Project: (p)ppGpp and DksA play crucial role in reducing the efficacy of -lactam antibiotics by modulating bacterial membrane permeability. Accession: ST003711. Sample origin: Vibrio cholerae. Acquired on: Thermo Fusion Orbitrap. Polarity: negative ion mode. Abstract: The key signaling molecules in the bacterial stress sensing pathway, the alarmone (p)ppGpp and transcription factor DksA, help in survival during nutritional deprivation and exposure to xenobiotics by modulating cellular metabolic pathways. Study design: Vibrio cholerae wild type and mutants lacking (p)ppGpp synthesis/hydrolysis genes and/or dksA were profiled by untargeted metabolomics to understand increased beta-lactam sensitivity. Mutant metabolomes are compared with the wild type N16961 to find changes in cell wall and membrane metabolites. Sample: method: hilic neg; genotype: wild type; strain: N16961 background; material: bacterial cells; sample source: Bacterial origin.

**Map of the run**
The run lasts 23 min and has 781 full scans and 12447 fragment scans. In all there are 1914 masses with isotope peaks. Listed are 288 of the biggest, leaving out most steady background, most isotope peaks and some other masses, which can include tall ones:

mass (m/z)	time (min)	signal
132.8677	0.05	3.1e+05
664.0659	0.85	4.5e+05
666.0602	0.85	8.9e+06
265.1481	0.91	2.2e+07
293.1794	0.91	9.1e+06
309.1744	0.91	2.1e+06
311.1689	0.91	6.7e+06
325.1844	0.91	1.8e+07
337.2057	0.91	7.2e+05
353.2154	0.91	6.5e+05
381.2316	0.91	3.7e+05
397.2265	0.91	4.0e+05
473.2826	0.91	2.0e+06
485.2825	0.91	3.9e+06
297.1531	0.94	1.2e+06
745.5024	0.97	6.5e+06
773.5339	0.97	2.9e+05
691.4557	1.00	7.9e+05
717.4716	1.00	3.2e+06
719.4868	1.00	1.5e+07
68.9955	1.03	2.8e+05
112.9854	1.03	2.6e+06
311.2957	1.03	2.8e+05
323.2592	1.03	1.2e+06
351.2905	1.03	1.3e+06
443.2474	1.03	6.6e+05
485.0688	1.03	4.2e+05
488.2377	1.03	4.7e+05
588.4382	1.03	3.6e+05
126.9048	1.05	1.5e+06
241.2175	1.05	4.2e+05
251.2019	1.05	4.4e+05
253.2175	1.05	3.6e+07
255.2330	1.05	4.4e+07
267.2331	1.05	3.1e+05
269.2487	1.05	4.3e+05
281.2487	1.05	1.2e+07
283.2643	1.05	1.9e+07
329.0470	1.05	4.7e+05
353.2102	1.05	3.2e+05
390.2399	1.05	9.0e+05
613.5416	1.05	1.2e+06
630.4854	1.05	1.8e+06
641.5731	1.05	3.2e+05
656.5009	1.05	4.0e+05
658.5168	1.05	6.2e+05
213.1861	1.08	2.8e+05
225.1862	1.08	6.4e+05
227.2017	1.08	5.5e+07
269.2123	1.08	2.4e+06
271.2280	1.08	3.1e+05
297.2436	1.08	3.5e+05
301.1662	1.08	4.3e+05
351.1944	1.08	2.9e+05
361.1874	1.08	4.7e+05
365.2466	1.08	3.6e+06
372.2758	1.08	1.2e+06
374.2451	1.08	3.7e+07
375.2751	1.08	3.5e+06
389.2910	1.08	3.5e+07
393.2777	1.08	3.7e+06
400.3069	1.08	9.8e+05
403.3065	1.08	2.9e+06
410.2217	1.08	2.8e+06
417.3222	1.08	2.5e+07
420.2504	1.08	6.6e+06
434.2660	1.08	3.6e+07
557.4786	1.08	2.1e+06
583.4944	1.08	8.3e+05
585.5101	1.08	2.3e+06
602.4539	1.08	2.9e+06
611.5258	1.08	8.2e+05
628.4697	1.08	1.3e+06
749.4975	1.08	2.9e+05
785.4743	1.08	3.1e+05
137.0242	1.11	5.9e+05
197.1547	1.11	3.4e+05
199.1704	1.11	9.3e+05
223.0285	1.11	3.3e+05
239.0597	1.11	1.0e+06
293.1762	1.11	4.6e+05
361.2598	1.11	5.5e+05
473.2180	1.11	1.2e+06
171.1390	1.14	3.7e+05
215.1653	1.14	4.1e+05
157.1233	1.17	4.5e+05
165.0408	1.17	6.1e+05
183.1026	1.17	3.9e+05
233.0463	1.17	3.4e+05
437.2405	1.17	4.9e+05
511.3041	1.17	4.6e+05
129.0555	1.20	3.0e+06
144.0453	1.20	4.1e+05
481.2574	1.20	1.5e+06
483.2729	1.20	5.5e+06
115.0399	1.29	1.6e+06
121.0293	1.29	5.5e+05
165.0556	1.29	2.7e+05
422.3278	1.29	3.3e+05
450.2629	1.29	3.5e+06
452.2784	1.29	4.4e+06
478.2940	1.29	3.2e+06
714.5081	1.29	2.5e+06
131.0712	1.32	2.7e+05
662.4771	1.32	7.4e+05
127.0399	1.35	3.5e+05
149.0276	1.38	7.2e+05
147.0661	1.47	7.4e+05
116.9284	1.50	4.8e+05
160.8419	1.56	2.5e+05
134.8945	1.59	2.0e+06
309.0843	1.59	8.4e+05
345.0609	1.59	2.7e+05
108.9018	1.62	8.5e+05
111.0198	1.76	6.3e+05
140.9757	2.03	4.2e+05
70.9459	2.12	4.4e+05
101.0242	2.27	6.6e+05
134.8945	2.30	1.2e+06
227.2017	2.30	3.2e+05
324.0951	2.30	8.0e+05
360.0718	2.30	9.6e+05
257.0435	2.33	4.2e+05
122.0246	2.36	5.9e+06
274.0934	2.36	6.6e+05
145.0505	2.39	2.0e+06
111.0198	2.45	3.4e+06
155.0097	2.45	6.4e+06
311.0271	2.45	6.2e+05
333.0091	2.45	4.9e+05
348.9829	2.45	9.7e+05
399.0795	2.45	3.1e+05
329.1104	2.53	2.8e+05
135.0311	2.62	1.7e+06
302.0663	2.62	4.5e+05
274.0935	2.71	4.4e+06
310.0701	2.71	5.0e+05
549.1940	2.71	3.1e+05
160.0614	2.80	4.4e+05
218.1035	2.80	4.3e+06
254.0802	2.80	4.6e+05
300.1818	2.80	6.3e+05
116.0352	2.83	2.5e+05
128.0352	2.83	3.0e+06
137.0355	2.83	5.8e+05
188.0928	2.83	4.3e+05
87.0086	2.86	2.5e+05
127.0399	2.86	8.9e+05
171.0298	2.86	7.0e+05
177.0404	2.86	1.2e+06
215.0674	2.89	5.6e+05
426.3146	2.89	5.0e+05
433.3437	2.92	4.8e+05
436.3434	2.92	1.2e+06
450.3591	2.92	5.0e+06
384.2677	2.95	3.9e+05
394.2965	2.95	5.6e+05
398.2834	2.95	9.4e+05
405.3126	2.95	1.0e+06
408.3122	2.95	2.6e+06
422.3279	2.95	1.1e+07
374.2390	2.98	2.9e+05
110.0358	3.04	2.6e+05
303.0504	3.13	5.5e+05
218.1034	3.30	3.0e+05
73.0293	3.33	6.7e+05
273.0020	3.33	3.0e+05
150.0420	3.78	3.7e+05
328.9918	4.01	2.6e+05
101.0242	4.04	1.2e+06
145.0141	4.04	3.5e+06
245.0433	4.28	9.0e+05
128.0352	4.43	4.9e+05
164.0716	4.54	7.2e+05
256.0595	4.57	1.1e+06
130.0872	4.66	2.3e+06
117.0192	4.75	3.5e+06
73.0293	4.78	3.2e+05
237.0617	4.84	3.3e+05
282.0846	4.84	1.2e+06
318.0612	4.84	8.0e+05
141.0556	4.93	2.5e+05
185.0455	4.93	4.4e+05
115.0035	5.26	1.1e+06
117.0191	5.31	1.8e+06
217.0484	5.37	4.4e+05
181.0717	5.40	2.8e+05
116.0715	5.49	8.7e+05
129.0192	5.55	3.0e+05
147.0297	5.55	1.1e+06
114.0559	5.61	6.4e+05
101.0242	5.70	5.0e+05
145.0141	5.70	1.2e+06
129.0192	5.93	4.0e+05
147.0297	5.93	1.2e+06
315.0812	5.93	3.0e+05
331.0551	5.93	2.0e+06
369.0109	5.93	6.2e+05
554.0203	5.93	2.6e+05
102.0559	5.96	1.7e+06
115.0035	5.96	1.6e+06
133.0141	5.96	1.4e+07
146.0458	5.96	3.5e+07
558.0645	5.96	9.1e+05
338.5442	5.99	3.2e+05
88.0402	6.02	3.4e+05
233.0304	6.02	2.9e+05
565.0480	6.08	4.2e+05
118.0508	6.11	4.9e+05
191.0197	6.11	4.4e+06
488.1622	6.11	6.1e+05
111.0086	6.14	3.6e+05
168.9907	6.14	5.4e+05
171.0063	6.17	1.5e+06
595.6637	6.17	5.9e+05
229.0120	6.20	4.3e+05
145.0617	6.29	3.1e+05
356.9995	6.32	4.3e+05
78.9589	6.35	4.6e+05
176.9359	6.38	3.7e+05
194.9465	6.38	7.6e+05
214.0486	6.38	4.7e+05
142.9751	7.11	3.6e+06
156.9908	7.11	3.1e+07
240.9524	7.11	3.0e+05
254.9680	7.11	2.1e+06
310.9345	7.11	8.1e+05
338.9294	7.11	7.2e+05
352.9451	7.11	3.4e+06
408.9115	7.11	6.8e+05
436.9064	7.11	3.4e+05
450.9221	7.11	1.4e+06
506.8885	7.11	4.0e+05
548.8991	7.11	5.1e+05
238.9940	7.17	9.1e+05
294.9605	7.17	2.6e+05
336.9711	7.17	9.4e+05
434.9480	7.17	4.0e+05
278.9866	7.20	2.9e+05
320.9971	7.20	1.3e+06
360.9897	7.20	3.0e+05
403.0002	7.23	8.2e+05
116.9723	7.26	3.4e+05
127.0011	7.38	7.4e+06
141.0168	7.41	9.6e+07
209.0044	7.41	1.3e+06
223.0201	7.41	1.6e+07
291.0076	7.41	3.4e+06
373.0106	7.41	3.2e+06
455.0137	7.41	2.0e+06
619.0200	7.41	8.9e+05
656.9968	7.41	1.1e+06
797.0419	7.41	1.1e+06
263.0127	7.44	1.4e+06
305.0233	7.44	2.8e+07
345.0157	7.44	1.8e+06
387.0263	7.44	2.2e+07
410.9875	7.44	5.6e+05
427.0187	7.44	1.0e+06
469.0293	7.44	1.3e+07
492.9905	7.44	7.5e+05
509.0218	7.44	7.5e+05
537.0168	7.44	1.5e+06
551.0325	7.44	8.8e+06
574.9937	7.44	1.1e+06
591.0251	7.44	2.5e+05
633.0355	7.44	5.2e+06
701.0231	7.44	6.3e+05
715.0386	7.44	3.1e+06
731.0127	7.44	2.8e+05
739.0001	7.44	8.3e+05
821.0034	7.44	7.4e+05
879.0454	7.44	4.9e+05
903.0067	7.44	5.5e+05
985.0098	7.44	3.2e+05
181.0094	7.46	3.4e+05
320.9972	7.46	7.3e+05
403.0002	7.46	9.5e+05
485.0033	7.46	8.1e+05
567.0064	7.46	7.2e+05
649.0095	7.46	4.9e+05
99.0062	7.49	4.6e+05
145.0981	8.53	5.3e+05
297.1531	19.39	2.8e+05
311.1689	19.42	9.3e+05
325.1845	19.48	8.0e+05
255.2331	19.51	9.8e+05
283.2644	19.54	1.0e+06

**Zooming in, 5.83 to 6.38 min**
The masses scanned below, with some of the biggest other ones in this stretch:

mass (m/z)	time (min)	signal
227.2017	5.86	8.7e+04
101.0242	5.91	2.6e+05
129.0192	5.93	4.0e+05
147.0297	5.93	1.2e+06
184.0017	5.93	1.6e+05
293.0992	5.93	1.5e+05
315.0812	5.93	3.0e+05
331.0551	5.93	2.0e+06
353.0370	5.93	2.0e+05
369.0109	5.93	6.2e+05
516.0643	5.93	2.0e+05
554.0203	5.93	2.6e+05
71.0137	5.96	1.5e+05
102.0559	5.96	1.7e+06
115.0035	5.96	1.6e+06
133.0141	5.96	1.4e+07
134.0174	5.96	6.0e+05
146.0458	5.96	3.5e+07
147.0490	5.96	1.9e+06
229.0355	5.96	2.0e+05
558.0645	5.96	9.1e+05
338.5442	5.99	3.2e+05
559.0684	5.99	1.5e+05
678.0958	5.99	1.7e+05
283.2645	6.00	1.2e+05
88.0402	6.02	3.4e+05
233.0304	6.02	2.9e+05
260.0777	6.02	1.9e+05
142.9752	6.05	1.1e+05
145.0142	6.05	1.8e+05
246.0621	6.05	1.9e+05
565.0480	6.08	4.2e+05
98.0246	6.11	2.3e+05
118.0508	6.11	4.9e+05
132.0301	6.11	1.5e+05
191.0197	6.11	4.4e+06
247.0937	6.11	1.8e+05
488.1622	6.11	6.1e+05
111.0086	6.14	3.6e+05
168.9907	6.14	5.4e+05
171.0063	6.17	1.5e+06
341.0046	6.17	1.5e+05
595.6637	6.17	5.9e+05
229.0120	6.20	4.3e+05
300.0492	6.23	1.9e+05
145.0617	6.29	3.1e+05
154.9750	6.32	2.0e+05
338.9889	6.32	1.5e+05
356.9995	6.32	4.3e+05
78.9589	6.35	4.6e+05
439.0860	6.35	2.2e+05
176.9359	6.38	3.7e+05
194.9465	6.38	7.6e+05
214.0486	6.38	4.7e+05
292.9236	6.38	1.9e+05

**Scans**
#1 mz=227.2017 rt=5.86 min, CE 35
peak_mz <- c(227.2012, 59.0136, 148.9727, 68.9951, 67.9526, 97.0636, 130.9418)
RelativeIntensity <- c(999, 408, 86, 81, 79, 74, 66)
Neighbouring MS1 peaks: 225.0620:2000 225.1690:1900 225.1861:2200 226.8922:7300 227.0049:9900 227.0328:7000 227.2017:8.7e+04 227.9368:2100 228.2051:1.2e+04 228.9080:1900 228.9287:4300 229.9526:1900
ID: Ion C14H27O2-, likely [M-H]- of C14H28O2; structure open.
Candidates for C14H28O2 [M-H]-, with the chance of each: Dodecyl acetate, CCCCCCCCCCCCOC(C)=O (0.13) | something else (0.87)
Annotated peaks: 227.2012 C14H27O2- precursor | 59.0136 C2H3O2-

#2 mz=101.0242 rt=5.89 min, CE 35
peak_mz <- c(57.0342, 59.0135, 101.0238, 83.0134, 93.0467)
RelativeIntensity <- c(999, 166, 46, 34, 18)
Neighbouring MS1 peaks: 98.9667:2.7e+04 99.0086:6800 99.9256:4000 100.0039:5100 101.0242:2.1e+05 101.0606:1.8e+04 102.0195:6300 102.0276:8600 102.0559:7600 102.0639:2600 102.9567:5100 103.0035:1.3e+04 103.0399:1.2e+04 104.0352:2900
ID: Ion C4H5O3-, likely [M-H]- of C4H6O3; structure open.
Candidates for C4H6O3 [M-H]-, with the chance of each: CC(=O)C=C(O)O (in silico) (0.14) | 4-methylideneoxetane-2,2-diol, C=C1CC(O)(O)O1 (0.04) | 3,3-dihydroxycyclobutan-1-one, O=C1CC(O)(O)C1 (0.04) | something else (0.78)
Annotated peaks: 101.0238 C4H5O3- precursor | 59.0135 C2H3O2- (C2H2O lost) | 57.0342 C3H5O- (CO2 lost)

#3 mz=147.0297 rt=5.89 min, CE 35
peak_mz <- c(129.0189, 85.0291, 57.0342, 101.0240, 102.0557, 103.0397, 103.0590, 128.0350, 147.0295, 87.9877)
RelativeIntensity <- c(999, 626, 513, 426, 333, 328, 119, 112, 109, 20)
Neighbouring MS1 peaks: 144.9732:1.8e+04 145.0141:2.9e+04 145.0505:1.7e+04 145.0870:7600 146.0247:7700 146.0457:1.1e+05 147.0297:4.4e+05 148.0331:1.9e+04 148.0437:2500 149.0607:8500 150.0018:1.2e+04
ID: Elutes with scan 2, and the two masses fit one molecule, C4H6O3, as [M-H]- there and [M+HCOO]- here. The ion is then C5H7O5-.
Annotated peaks: 147.0295 C5H7O5- precursor | 129.0189 C5H5O4- (H2O lost) | 103.0397 C4H7O3- (CO2 lost) | 101.0240 C4H5O3- (CH2O2 lost) | 85.0291 C4H5O2- (CH2O3 lost) | 57.0342 C3H5O- (C2H2O4 lost)

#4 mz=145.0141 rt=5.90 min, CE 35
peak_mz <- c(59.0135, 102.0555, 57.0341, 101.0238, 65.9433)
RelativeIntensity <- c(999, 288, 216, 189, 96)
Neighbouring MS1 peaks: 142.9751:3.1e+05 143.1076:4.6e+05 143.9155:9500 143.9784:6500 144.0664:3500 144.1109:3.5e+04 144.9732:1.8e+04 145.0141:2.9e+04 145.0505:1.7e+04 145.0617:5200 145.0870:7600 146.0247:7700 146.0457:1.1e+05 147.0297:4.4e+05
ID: Composition C5H5O5-; not identified further.
Annotated peaks: 101.0238 C4H5O3- (CO2 lost) | 59.0135 C2H3O2- (C3H2O3 lost) | 57.0341 C3H5O- (C2O4 lost)

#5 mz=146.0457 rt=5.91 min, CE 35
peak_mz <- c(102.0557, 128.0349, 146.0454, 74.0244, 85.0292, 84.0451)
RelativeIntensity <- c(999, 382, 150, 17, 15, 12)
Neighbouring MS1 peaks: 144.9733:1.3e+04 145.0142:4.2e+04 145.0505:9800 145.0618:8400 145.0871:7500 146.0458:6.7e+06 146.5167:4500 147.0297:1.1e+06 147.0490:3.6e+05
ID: Composition C5H8NO4-; not identified further. Likely class: Carboxylic acids and derivatives.
Annotated peaks: 146.0454 C5H8NO4- precursor | 128.0349 C5H6NO3- (H2O lost) | 102.0557 C4H8NO2- (CO2 lost)

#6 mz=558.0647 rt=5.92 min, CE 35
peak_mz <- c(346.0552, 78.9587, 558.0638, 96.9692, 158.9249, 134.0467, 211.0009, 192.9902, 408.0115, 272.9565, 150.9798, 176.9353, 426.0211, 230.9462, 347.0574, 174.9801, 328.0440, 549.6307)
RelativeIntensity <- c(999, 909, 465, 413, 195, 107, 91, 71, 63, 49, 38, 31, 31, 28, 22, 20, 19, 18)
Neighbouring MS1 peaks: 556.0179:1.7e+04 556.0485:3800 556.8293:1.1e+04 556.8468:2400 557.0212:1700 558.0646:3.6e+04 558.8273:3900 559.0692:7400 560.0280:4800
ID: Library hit: Adenosine 5'-diphosphoribose; C15H23N5O14P2; [M-H]-; Nc1ncnc2c1ncn2C1OC(COP(=O)(O)OP(=O)(O)OCC2OC(O)C(O)C2O)C(O)C1O. The isomer Nc1ncnc2c1ncn2C1OC(COP(=O)(O)OP(=O)(O)OCC(O)C(O)C(O)C=O)C(O)C1O fits about as well.
Annotated peaks: 558.0638 C15H22N5O14P2- precursor | 426.0211 C10H14N5O10P2- | 346.0552 C10H13N5O7P- | 328.0440 C10H11N5O6P- | 211.0009 C5H8O7P- | 192.9902 C5H6O6P- | 150.9798 C3H4O5P- | 134.0467 C5H4N5- | 96.9692 H2O4P- | 78.9587 O3P-

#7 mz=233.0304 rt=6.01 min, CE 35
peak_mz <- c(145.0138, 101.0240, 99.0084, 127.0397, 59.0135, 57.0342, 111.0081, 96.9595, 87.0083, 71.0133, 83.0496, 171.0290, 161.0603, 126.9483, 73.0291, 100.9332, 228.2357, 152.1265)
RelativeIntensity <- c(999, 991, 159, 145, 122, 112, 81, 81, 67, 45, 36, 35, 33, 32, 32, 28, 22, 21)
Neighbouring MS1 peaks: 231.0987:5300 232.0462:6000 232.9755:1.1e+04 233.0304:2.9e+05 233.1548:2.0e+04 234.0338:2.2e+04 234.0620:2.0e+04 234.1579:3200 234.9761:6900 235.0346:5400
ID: Ion C8H9O8-, likely [M-H]- of C8H10O8; structure open.
Annotated peaks: 145.0138 C5H5O5- (C3H4O3 lost) | 127.0397 C6H7O3- | 111.0081 C5H3O3- | 101.0240 C4H5O3- | 99.0084 C4H3O3- | 87.0083 C3H3O3- | 71.0133 C3H3O2- | 59.0135 C2H3O2- | 57.0342 C3H5O-

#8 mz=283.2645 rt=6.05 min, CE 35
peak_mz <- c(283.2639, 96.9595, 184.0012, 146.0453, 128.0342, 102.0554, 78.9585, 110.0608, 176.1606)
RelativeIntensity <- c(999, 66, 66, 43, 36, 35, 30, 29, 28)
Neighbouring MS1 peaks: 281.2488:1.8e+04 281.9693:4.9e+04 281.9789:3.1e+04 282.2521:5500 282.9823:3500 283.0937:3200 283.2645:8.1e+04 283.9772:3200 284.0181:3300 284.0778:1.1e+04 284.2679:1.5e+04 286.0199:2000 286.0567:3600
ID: Ion C18H35O2-, likely [M-H]- of C18H36O2; structure open.

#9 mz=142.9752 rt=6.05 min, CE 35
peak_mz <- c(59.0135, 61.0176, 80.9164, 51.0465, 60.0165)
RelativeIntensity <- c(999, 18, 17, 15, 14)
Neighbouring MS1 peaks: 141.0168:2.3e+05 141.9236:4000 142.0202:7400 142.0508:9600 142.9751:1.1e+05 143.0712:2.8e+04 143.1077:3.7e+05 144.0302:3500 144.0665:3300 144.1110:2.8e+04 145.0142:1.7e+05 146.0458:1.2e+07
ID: Best ion formula, uncertain: C2H4ClO5-. Another ion of the same compound would help confirm this. The spectrum may be mixed.

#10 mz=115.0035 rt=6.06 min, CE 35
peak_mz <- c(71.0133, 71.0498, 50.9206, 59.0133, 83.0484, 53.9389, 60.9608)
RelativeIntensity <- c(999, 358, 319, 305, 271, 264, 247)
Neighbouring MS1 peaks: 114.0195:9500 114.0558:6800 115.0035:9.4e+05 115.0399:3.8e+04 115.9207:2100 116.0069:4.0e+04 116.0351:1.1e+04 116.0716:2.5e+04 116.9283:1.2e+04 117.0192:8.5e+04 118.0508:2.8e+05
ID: Composition C4H3O4-; not identified further. A better scan would help confirm this. Some main peaks are unassigned, so the spectrum may be mixed.

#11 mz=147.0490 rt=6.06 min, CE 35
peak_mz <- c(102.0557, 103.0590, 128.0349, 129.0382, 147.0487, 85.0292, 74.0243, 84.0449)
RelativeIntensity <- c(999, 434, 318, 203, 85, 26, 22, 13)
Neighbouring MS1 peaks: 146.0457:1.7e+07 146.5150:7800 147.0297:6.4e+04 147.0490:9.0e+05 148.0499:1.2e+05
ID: Tentatively glutamic acid, NC(CCC(=O)O)C(=O)O (C5H9NO4, [M-H]-). The selected precursor is its M+1 isotope peak.

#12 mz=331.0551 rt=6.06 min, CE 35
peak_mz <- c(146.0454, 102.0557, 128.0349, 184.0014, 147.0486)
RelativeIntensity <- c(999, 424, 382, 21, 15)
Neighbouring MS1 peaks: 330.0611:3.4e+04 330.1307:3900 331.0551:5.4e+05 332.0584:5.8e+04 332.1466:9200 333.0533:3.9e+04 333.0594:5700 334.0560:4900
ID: Best ion formula, uncertain: C8H16N2O10P-. Another ion of the same compound would help confirm this.
Annotated peaks: 146.0454 C5H8NO4- | 128.0349 C5H6NO3- | 102.0557 C4H8NO2-

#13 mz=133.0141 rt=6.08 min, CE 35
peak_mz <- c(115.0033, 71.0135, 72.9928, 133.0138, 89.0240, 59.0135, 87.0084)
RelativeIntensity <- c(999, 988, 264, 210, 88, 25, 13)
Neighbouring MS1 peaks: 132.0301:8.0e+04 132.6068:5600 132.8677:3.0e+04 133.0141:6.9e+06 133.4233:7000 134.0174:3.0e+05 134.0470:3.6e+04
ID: Composition C4H5O5-; not identified further. Likely class: Hydroxy acids and derivatives.
Annotated peaks: 133.0138 C4H5O5- precursor | 115.0033 C4H3O4- (H2O lost) | 89.0240 C3H5O3- (CO2 lost) | 72.9928 C2HO3- (C2H4O2 lost) | 71.0135 C3H3O2- (CH2O3 lost)

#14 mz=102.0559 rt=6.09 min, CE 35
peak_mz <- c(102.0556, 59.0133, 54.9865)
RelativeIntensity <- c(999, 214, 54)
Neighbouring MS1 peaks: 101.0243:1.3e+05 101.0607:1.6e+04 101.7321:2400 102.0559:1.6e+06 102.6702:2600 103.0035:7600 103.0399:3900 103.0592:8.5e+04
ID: Appears at about the same time as scan 5, which has this ion among its fragments, so it may be a piece formed before the scan. Without that clue: Ion C4H8NO2-, likely [M-H]- of C4H9NO2; structure open. A better scan would help confirm this.
Candidates for C4H9NO2 [M-H]-, with the chance of each: 3-Aminobutanoic acid, CC(N)CC(=O)O (0.25) | Dimethylglycine, CN(C)CC(=O)O (0.04) | N-methyl-beta-alanine, CNCCC(=O)O (0.03) | N-Ethylglycine, CCNCC(=O)O (0.03) | something else (0.65)
Annotated peaks: 102.0556 C4H8NO2- precursor | 59.0133 C2H3O2- (C2H5N lost)

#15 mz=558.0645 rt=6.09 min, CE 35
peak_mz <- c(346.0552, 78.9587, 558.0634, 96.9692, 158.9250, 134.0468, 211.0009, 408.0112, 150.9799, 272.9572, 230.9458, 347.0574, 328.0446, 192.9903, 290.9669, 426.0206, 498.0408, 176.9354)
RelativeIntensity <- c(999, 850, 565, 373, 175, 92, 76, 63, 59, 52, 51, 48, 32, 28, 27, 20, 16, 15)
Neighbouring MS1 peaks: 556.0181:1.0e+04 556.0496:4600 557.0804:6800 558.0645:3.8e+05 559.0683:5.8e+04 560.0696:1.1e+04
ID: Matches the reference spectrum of Adenosine 5'-diphosphoribose. Formula C15H23N5O14P2, ion [M-H]-, structure P(=O)(O)(OCC1OC(n2cnc3c(N)ncnc32)C(O)C1O)OP(=O)(O)OCC1OC(O)C(O)C1O. The spectrum does not separate it from Nc1ncnc2c1ncn2C1OC(COP(=O)(O)OP(=O)(O)OCC(O)C(O)C(O)C=O)C(O)C1O.
Annotated peaks: 558.0634 C15H22N5O14P2- precursor | 426.0206 C10H14N5O10P2- | 346.0552 C10H13N5O7P- | 328.0446 C10H11N5O6P- | 290.9669 C5H9O10P2- | 230.9458 C3H5O8P2- | 192.9903 C5H6O6P- | 150.9799 C3H4O5P- | 134.0468 C5H4N5- | 96.9692 H2O4P- | 78.9587 O3P-

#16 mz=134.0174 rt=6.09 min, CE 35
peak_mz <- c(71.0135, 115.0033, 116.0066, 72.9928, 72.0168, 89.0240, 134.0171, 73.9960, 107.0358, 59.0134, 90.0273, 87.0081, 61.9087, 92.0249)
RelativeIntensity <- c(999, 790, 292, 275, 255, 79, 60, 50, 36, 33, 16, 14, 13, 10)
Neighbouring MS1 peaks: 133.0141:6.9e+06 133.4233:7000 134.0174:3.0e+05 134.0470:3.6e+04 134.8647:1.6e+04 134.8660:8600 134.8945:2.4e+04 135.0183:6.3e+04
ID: [M-H]- of C4H6O5, probably Malic acid, O=C(O)CC(O)C(=O)O. The selected precursor is its M+1 isotope peak.

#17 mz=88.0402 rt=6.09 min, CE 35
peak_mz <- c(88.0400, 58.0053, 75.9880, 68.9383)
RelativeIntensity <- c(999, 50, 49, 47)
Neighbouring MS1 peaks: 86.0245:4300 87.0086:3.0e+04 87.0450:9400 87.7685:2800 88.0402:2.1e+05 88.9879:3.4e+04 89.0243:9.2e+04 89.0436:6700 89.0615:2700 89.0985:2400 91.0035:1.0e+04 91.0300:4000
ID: Best ion formula, uncertain: C3H6NO2-. May be an in-source fragment.

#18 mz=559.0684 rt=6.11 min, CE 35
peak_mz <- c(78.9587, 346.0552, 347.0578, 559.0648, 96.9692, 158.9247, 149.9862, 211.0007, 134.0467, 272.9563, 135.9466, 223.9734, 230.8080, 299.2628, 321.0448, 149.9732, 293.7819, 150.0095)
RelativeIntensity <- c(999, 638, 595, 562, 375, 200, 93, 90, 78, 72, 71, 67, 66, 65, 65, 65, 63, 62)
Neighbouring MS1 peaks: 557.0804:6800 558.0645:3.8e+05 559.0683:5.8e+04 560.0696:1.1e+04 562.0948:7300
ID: Tentatively Adenosine 5'-diphosphoribose, Nc1ncnc2c1ncn2C1OC(COP(=O)(O)OP(=O)(O)OCC2OC(O)C(O)C2O)C(O)C1O or a related isomer (C15H23N5O14P2, [M-H]-). Likely class: Purine nucleotides. The selected precursor is its M+1 isotope peak.

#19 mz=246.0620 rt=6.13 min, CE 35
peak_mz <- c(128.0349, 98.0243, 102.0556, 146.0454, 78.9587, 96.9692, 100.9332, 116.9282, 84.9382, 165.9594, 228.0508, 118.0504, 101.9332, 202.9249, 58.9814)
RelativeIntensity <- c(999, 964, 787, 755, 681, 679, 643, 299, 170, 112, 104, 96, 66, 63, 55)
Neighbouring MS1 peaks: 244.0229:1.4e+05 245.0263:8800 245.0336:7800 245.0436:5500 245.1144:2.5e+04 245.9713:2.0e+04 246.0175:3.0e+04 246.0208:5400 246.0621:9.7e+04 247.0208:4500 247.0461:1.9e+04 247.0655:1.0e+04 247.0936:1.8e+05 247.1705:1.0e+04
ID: Composition C9H12NO7-; not identified further. Likely class: Carboxylic acids and derivatives.
Annotated peaks: 228.0508 C9H10NO6- (H2O lost) | 146.0454 C5H8NO4- | 128.0349 C5H6NO3- | 118.0504 C4H8NO3- | 102.0556 C4H8NO2- | 98.0243 C4H4NO2-

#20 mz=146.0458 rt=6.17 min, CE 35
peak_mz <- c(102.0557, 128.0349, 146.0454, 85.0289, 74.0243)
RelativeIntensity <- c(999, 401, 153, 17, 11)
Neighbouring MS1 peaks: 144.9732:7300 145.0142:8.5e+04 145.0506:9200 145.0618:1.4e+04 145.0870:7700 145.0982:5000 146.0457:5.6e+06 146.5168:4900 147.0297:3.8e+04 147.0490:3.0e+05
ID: glutamic acid, NC(CCC(=O)O)C(=O)O; C5H9NO4, [M-H]-. No standard was run. Likely class: Carboxylic acids and derivatives.
Candidates for C5H9NO4 [M-H]-, with the chance of each: glutamic acid, NC(CCC(=O)O)C(=O)O (0.96) | something else (0.04)
Annotated peaks: 146.0454 C5H8NO4- precursor | 128.0349 C5H6NO3- (H2O lost) | 102.0557 C4H8NO2- (CO2 lost)

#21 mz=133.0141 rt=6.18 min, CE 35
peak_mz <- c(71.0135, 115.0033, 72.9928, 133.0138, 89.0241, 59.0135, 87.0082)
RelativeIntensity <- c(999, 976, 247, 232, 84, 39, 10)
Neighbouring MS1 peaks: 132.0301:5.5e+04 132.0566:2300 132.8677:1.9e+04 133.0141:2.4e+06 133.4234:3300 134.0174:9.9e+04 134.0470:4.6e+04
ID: Composition C4H5O5-; not identified further.
Annotated peaks: 133.0138 C4H5O5- precursor | 115.0033 C4H3O4- (H2O lost) | 89.0241 C3H5O3- (CO2 lost) | 72.9928 C2HO3- (C2H4O2 lost) | 71.0135 C3H3O2- (CH2O3 lost)

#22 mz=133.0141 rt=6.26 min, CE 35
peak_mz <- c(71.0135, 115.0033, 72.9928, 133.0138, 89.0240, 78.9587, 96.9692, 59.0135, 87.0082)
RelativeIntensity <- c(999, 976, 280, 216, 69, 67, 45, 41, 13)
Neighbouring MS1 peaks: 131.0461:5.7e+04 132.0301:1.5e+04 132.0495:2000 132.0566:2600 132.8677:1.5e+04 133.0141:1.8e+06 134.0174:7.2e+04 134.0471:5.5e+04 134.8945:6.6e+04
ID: Composition C4H5O5-; not identified further.
Annotated peaks: 133.0138 C4H5O5- precursor | 115.0033 C4H3O4- (H2O lost) | 89.0240 C3H5O3- (CO2 lost) | 72.9928 C2HO3- (C2H4O2 lost) | 71.0135 C3H3O2- (CH2O3 lost) | 59.0135 C2H3O2- (C2H2O3 lost)

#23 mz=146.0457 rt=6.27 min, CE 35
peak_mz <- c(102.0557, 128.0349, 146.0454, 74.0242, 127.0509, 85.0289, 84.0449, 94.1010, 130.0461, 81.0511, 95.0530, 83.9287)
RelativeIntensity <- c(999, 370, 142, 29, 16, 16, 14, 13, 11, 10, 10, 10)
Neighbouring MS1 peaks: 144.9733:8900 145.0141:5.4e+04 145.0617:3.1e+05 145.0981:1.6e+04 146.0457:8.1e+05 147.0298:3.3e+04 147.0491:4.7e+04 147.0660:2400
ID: Composition C5H8NO4-; not identified further.
Annotated peaks: 146.0454 C5H8NO4- precursor | 128.0349 C5H6NO3- (H2O lost) | 102.0557 C4H8NO2- (CO2 lost)

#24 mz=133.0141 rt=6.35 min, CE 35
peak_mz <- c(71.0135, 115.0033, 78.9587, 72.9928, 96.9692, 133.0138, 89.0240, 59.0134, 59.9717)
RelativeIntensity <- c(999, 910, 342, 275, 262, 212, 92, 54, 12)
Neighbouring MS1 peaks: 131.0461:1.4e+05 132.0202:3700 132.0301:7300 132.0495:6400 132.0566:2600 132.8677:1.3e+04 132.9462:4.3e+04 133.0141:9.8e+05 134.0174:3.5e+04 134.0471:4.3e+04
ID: Composition C4H5O5-; not identified further.
Annotated peaks: 133.0138 C4H5O5- precursor | 115.0033 C4H3O4- (H2O lost) | 89.0240 C3H5O3- (CO2 lost) | 72.9928 C2HO3- (C2H4O2 lost) | 71.0135 C3H3O2- (CH2O3 lost) | 59.0134 C2H3O2- (C2H2O3 lost)

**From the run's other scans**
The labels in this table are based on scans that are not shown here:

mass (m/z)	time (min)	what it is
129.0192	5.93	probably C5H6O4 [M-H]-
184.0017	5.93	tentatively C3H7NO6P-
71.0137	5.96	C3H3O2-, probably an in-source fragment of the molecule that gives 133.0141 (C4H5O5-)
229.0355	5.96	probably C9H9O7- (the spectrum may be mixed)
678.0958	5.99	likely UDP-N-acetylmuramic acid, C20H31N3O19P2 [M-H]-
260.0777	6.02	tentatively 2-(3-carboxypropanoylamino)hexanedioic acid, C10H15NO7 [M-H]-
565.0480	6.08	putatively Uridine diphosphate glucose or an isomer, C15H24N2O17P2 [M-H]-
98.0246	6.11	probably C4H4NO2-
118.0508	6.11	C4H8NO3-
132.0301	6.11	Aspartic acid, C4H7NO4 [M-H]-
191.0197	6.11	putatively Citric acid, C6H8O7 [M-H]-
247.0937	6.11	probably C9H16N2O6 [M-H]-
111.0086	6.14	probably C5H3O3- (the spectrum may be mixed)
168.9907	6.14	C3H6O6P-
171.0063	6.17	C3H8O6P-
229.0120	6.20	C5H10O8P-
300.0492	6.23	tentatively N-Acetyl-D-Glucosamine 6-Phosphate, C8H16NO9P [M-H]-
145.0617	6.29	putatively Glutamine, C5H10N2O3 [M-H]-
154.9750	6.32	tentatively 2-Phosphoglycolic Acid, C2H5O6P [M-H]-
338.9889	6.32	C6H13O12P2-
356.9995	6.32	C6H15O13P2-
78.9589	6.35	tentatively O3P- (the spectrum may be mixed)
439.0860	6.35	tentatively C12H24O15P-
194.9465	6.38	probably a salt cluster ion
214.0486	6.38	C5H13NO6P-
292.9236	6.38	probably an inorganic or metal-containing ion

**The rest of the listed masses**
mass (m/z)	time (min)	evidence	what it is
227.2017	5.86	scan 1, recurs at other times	probably C14H28O2 [M-H]- (perhaps background, or a peak's tail)
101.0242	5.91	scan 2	probably C4H6O3 [M-H]-
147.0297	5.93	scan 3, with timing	probably [M+HCOO]- of the molecule that gives 101.0242 (C4H6O3)
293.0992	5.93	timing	probably [2M-H]- of the molecule that gives 146.0458 (glutamic acid)
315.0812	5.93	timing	probably [2M+Na-2H]- of the molecule that gives 146.0458 (glutamic acid)
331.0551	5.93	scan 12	tentatively C8H16N2O10P-
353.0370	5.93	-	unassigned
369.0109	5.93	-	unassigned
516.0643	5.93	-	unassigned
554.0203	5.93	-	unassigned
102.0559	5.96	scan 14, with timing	C4H8NO2-, probably an in-source fragment of the molecule that gives 146.0458 (glutamic acid)
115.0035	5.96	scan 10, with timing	C4H3O4-, probably an in-source fragment of the molecule that gives 133.0141 (C4H5O5-)
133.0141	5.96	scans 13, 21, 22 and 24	C4H5O5-
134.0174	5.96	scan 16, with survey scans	probably an isotope peak of 133.0141
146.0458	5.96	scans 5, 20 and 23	glutamic acid, C5H9NO4 [M-H]-
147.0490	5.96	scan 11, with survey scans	probably an isotope peak of 146.0458
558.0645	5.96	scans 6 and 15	putatively Adenosine 5'-diphosphoribose or an isomer, C15H23N5O14P2 [M-H]-
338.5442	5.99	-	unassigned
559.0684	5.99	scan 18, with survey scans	probably an isotope peak of 558.0645
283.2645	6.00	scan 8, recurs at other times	probably C18H36O2 [M-H]- (perhaps background, or a peak's tail)
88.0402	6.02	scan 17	tentatively C3H6NO2-
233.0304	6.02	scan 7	probably C8H10O8 [M-H]-
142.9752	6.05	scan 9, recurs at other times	tentatively C2H4ClO5- (the spectrum may be mixed) (perhaps background, or a peak's tail)
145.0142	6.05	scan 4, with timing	C5H5O5-, probably an in-source fragment of the molecule that gives 233.0304 (C8H10O8)
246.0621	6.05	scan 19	C9H12NO7-
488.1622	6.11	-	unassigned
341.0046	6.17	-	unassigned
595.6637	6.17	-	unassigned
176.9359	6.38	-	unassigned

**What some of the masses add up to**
- At 5.91 min, 2 masses probably come from one molecule, C4H6O3: 101.0242 [M-H]- and 147.0297 [M+HCOO]-.
- At 5.96 min, 4 masses probably come from one molecule, glutamic acid (C5H9NO4): 146.0458 [M-H]-, 293.0992 [2M-H]-, 315.0812 [2M+Na-2H]- and 102.0559 fragment.
- At 6.02 min, 2 masses probably come from one molecule, C8H10O8: 233.0304 [M-H]- and 145.0142 fragment.